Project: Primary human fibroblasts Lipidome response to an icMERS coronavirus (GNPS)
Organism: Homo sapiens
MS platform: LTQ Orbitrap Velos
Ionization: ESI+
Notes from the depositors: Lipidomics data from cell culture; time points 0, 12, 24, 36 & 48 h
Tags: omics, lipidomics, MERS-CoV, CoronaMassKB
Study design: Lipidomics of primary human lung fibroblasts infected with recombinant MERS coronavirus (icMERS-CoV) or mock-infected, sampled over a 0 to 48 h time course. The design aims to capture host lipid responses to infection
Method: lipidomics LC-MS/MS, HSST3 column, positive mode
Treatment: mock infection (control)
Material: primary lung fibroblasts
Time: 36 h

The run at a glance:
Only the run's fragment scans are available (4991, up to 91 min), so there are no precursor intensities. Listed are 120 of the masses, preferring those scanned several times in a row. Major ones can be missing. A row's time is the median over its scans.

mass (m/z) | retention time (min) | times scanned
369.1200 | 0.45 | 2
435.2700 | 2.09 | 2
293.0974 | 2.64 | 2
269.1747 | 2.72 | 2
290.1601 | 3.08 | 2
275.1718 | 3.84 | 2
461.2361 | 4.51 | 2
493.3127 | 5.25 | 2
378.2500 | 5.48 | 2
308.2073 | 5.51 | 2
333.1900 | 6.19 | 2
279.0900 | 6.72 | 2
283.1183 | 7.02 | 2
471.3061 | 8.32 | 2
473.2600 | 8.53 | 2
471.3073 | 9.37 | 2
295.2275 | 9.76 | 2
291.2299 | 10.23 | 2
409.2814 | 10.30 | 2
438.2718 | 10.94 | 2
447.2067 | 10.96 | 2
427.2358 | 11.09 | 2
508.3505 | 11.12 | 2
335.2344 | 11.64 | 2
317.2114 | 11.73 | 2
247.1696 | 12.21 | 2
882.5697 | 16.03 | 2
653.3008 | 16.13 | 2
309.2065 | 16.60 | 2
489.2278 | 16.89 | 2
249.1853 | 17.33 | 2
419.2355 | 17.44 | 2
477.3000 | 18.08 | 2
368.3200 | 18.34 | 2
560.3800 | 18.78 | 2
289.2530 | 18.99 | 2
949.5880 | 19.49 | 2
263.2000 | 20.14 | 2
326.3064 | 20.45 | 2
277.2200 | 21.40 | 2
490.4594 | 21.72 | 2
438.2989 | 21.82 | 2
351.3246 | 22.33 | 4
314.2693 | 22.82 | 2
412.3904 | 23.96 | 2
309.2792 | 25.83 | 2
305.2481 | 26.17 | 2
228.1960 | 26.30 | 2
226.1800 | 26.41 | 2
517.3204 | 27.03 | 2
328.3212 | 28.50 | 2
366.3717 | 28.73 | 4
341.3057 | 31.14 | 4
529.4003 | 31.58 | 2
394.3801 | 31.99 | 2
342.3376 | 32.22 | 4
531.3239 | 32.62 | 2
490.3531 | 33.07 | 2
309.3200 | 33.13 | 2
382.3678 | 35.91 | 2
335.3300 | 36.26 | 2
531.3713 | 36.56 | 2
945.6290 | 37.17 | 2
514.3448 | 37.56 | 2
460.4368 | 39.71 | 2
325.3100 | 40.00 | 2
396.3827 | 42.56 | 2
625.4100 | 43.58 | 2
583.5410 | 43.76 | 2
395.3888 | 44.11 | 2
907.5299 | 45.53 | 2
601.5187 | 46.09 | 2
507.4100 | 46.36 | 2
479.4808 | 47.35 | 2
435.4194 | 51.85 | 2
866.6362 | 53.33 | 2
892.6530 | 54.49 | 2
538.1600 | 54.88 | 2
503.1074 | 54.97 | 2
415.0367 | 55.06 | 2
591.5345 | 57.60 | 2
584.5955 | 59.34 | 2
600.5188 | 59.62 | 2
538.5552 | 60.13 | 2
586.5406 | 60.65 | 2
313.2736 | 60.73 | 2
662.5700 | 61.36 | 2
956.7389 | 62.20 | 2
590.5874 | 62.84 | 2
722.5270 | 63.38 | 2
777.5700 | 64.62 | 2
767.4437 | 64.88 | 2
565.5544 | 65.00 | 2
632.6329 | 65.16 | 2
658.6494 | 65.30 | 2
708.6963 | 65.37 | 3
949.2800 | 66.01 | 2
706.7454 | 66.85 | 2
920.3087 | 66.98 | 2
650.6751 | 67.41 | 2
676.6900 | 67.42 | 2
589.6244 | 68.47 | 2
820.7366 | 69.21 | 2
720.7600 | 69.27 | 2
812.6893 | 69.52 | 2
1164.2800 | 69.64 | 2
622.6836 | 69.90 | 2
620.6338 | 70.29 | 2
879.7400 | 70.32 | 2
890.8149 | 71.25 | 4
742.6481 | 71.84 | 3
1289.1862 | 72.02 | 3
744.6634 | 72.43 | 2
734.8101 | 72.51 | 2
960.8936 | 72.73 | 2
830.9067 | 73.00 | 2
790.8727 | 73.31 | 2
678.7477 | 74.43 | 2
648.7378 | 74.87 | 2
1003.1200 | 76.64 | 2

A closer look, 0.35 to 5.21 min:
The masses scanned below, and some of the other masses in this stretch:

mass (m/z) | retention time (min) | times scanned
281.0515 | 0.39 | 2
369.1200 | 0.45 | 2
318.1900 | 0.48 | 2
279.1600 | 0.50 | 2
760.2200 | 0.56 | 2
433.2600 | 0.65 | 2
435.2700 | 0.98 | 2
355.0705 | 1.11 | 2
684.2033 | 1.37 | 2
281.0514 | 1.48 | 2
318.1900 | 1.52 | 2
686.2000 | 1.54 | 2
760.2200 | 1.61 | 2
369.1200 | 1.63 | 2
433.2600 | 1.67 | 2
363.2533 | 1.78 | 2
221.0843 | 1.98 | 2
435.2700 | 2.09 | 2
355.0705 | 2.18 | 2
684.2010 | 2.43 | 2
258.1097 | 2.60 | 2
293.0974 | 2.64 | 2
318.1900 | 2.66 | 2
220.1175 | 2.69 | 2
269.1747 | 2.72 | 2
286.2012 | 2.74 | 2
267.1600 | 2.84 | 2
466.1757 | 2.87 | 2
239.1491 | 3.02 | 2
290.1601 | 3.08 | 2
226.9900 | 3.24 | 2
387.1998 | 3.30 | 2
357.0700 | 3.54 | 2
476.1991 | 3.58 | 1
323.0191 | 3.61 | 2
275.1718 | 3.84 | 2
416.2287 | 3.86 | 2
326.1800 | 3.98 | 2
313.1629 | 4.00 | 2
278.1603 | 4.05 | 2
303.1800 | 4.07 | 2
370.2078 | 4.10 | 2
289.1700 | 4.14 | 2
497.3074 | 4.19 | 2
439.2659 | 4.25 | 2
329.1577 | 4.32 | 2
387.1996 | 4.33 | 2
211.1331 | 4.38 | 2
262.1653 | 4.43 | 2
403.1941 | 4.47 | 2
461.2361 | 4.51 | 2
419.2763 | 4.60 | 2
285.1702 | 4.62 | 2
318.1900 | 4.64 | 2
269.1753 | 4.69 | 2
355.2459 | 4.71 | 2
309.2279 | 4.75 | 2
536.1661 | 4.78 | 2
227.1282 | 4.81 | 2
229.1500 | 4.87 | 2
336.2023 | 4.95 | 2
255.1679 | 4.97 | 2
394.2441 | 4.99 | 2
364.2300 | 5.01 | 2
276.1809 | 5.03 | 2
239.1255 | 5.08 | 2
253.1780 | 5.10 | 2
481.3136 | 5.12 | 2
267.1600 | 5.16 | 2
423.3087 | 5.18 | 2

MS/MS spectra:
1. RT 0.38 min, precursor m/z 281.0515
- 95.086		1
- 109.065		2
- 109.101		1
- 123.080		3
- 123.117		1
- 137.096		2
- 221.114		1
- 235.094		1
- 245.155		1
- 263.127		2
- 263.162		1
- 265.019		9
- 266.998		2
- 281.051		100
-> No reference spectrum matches. No confident formula.

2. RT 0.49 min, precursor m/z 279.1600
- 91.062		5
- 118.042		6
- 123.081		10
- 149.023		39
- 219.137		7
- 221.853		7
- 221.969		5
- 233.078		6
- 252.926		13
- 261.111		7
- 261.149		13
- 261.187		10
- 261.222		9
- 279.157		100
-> Ion C16H23O4+, likely [M+H]+ of C16H22O4; structure open.
Peak assignments: 279.157 = C16H23O4+ precursor; 261.149 = C16H21O3+ loss of H2O; 219.137 = C14H19O2+ loss of C2H4O2; 149.023 = C8H5O3+ loss of C8H18O; 123.081 = C8H11O+ loss of C8H12O3; 118.042 = C8H6O+•

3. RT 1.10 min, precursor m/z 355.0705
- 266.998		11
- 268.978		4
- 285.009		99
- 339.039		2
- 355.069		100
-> Reads as siloxane background ion.

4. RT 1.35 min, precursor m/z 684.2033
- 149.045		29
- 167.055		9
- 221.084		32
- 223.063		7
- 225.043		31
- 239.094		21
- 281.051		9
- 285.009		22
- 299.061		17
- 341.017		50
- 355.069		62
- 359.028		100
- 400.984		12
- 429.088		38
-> Reads as siloxane background ion.

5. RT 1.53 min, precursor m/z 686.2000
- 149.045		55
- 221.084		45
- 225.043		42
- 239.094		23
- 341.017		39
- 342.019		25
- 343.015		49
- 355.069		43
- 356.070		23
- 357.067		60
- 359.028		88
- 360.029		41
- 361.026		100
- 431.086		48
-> Reads as siloxane background ion.

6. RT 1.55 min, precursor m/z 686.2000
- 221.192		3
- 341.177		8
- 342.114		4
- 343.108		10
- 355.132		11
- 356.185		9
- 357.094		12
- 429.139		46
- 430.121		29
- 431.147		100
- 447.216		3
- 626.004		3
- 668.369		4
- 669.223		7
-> Reads as siloxane background ion. This scan alone may not settle the call.

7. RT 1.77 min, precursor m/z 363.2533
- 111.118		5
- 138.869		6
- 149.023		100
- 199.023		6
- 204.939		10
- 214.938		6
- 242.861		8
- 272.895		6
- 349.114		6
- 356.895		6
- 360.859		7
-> [M+H]+ of C22H34O4; a weak lead is Diheptyl phthalate, CCCCCCCOC(=O)c1ccccc1C(=O)OCCCCCCC or something close to it. Likely class: Benzene and substituted derivatives.
Peak assignments: 149.023 = C8H5O3+; 111.118 = C8H15+
Chance of each structure for C22H34O4 [M+H]+: Diheptyl phthalate, CCCCCCCOC(=O)c1ccccc1C(=O)OCCCCCCC (35%); Diisoheptyl phthalate, CC(C)CCCCOC(=O)c1ccccc1C(=O)OCCCCC(C)C (6%); something else (59%)

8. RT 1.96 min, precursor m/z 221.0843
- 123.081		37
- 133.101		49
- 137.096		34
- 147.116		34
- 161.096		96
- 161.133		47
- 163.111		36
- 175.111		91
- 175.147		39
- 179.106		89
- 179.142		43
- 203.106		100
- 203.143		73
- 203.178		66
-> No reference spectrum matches. No confident formula. Low-mass fragments fit 133.101 C10H13+.

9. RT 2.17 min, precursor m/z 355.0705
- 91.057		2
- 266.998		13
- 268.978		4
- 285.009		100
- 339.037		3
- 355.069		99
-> Reads as siloxane background ion.

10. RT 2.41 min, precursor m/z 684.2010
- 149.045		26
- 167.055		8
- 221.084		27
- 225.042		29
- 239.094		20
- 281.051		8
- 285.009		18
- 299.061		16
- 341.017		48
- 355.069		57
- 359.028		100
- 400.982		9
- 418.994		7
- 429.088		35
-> Reads as siloxane background ion.

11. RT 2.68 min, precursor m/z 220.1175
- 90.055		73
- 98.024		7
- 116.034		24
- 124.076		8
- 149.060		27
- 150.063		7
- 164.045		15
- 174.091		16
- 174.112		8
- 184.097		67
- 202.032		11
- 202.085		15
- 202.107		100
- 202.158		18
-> [M+H]+ of C9H17NO5. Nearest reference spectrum pantothenic acid, C(CC(=O)O)NC(=O)C(O)C(C)(C)CO; the fit is partial, so an isomer is as likely. Class: Organooxygen compounds.
Peak assignments: 202.107 = C9H16NO4+ loss of H2O; 184.097 = C9H14NO3+ loss of 2 H2O; 174.112 = C8H16NO3+ loss of CH2O2; 124.076 = C7H10NO+; 116.034 = C4H6NO3+ loss of C5H12O2; 98.024 = C4H4NO2+; 90.055 = C3H8NO2+ loss of C6H10O3

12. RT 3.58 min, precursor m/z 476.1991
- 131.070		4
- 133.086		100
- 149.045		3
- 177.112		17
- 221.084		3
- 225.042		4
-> Reads as siloxane background ion.

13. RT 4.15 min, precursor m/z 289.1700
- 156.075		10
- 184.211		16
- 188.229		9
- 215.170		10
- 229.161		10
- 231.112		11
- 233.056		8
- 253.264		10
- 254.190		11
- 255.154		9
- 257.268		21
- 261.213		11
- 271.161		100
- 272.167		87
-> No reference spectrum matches. No confident formula. Neutral losses: H2O to 271.161, C2H2O3 to 215.170.

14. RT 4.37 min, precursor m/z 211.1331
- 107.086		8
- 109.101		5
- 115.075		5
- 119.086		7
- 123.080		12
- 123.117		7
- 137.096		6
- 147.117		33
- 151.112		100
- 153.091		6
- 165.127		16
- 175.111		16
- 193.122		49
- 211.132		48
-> Ion C12H19O3+, likely [M+H]+ of C12H18O3; structure open.
Peak assignments: 211.132 = C12H19O3+ precursor; 193.122 = C12H17O2+ loss of H2O; 175.111 = C12H15O+ loss of 2 H2O; 165.127 = C11H17O+ loss of CH2O2; 153.091 = C9H13O2+ loss of C3H6O; 151.112 = C10H15O+ loss of C2H4O2; 147.117 = C11H15+ loss of CH2O2 + H2O; 137.096 = C9H13O+ loss of C3H6O2; 123.117 = C9H15+ loss of C3H4O3; 123.080 = C8H11O+ loss of C4H8O2; 119.086 = C9H11+ loss of C3H8O3; 115.075 = C6H11O2+ loss of C6H8O; 109.101 = C8H13+ loss of C4H6O3; 107.086 = C8H11+ loss of C4H8O3

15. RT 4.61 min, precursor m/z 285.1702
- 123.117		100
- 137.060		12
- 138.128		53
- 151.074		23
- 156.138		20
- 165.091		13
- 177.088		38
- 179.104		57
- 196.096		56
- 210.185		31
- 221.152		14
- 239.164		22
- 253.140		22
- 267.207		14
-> Tentative composition C15H25O5+. This scan alone may not settle the call.

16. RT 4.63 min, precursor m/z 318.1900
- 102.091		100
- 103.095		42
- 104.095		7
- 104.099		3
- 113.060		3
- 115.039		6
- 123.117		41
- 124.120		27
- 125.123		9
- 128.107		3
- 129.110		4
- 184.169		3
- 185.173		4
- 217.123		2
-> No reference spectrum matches. No confident formula. Low-mass fragments fit 123.117 C9H15+, 115.039 C5H7O3+.

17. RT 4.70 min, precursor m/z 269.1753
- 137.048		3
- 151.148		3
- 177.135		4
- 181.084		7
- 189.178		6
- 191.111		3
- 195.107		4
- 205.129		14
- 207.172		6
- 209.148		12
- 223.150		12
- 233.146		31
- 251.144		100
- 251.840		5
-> Composition C15H25O4+; not identified further. This scan alone may not settle the call. Some main peaks are unassigned, so the spectrum may be mixed.

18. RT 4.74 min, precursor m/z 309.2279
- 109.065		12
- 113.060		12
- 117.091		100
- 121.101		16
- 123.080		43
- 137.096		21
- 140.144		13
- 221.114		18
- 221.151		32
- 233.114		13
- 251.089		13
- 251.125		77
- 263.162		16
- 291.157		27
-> Ion C15H33O6+, likely [M+H]+ of C15H32O6; structure open. This scan alone may not settle the call.
Peak assignments: 137.096 = C9H13O+; 123.080 = C8H11O+; 121.101 = C9H13+; 117.091 = C6H13O2+ loss of C9H20O4; 113.060 = C6H9O2+; 109.065 = C7H9O+
Chance of each structure for C15H32O6 [M+H]+: PPG (5), CC(O)COC(C)COC(C)COC(C)COC(C)CO (12%); OCCCOCCCOCCCOCCCOCCCO (9%); COC(C)COCC(C)OCCOC(C)COCC(C)O (3%); something else (76%)

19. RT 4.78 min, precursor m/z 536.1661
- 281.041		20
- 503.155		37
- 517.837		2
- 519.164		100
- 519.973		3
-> Reads as siloxane background ion. This scan alone may not settle the call.

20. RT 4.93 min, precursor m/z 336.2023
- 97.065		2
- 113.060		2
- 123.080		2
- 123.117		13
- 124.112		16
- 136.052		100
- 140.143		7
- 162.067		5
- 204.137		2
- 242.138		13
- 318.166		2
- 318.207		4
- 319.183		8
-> Tentative composition C15H30NO7+. This spectrum alone may not be enough to confirm it.
Peak assignments: 242.138 = C12H20NO4+; 136.052 = C8H8O2+•; 123.117 = C9H15+

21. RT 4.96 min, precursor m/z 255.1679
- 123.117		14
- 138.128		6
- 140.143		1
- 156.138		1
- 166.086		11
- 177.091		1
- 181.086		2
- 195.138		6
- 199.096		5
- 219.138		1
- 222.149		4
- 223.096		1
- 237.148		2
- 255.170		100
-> Ion C13H23N2O3+, likely [M+H]+ of C13H22N2O3; structure open.
Peak assignments: 255.170 = C13H23N2O3+ precursor; 195.138 = C12H19O2+ loss of CH4N2O; 181.086 = C10H13O3+ loss of C3H10N2; 177.091 = C11H13O2+; 166.086 = C9H12NO2+ loss of C4H11NO; 156.138 = C9H18NO+ loss of C4H5NO2; 140.143 = C9H18N+ loss of C4H5NO3; 138.128 = C9H16N+ loss of C4H7NO3; 123.117 = C9H15+ loss of C4H8N2O3
Chance of each structure for C13H22N2O3 [M+H]+: CC1(C)CC(N2C(=O)CCC2=O)CC(C)(C)N1O (9%); CC1(C)CC(NC(=O)C=CC=O)CC(C)(C)N1O (9%); something else (82%)

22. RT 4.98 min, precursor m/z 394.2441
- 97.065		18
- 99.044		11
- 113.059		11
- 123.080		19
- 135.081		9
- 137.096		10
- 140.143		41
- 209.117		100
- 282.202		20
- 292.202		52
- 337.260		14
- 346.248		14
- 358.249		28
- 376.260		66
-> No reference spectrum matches. No confident formula. Low-mass fragments fit 140.143 C9H18N+, 135.081 C9H11O+.

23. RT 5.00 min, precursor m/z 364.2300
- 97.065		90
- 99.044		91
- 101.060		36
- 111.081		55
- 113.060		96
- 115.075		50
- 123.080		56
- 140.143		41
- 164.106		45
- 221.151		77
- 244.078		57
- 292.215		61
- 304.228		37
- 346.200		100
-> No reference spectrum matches. No confident formula. Low-mass fragments fit 140.143 C9H18N+.

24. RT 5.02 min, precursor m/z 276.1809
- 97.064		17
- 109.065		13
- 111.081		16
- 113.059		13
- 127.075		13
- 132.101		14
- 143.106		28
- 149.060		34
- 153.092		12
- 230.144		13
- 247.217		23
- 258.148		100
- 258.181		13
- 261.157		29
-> Tentative composition C13H26NO5+.
Peak assignments: 149.060 = C9H9O2+; 143.106 = C8H15O2+ loss of C5H11NO3; 132.101 = C6H14NO2+ loss of C7H12O3; 127.075 = C7H11O2+ loss of C6H15NO3; 113.059 = C6H9O2+ loss of C7H17NO3; 111.081 = C7H11O+ loss of C6H15NO4; 109.065 = C7H9O+; 97.064 = C6H9O+ loss of C7H17NO4

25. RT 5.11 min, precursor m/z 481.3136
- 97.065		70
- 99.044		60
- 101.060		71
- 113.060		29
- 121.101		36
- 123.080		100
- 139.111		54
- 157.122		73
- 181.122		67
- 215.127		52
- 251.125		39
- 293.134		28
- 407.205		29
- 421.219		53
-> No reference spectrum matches. No confident formula. Low-mass fragments fit 113.060 C6H9O2+.

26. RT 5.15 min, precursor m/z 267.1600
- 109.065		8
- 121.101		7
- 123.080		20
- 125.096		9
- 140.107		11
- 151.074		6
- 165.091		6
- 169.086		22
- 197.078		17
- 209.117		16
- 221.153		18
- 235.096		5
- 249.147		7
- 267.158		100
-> Ion C15H23O4+, likely [M+H]+ of C15H22O4; structure open.
Peak assignments: 267.158 = C15H23O4+ precursor; 249.147 = C15H21O3+ loss of H2O; 221.153 = C14H21O2+ loss of CH2O2; 209.117 = C12H17O3+ loss of C3H6O; 169.086 = C9H13O3+ loss of C6H10O; 165.091 = C10H13O2+ loss of C5H10O2; 151.074 = C9H11O2+ loss of C6H12O2; 125.096 = C8H13O+ loss of C7H10O3; 123.080 = C8H11O+ loss of C7H12O3; 121.101 = C9H13+ loss of C6H10O4; 109.065 = C7H9O+ loss of C8H14O3

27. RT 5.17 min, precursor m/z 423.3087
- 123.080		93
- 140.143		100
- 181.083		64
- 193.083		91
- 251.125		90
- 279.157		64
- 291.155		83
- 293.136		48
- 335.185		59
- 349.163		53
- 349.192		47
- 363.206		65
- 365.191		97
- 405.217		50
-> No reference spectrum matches. No confident formula. Low-mass fragments fit 140.143 C9H18N+.

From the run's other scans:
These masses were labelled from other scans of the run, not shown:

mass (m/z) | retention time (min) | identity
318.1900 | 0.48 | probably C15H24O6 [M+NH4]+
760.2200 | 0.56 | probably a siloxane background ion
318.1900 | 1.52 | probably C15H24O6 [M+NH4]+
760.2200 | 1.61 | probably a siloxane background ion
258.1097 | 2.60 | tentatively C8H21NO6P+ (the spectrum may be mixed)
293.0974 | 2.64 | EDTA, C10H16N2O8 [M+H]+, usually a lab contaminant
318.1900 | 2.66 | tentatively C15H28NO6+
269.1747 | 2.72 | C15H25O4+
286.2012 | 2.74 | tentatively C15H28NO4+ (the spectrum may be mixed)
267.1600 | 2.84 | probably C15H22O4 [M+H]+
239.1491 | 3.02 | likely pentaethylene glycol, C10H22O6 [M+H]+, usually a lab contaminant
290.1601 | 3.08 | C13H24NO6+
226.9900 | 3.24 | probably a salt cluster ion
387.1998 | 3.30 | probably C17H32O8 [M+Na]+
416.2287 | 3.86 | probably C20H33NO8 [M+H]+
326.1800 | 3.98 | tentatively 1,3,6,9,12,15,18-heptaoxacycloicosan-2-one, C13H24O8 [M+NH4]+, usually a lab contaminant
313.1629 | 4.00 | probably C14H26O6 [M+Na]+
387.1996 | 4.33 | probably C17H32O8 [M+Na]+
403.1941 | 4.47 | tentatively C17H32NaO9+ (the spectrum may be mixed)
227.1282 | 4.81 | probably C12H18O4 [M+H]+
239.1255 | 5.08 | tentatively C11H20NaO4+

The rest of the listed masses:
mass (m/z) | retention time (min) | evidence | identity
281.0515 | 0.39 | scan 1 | unknown
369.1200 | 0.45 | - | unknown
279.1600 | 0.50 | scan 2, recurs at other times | probably C16H22O4 [M+H]+ (perhaps background, or a peak's tail)
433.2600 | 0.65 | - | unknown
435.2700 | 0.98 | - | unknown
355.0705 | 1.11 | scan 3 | probably a siloxane background ion
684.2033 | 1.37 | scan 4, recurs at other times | probably a siloxane background ion (perhaps background, or a peak's tail)
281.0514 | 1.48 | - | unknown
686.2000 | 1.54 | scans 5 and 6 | probably a siloxane background ion
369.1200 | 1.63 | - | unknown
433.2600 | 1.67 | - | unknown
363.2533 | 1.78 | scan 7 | tentatively Diheptyl phthalate or an isomer, C22H34O4 [M+H]+, usually a lab contaminant
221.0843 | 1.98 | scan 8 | unknown
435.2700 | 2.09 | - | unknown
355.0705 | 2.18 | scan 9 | probably a siloxane background ion
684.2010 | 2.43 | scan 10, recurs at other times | probably a siloxane background ion (perhaps background, or a peak's tail)
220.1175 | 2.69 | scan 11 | tentatively pantothenic acid or an isomer, C9H17NO5 [M+H]+
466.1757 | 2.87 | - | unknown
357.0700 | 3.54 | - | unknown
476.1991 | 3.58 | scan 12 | probably a siloxane background ion
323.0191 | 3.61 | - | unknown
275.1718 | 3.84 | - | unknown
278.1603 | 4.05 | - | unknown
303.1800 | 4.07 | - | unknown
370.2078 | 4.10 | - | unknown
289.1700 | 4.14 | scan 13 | unknown
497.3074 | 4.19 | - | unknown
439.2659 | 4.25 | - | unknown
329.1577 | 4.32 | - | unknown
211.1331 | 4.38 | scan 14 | probably C12H18O3 [M+H]+
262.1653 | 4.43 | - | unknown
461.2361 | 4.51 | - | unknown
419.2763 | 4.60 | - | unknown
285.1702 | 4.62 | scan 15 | tentatively C15H25O5+
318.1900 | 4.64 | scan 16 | unknown
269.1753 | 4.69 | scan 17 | probably C15H25O4+ (the spectrum may be mixed)
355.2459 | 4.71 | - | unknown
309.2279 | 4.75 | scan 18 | probably C15H32O6 [M+H]+
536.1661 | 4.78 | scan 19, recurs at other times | probably a siloxane background ion (perhaps background, or a peak's tail)
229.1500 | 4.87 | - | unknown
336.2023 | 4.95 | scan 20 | tentatively C15H30NO7+
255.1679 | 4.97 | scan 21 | probably C13H22N2O3 [M+H]+
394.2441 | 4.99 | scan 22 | unknown
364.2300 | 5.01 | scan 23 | unknown
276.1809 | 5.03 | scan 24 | tentatively C13H26NO5+
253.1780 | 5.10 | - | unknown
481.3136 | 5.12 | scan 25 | unknown
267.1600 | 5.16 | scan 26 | probably C15H22O4 [M+H]+
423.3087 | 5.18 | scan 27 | unknown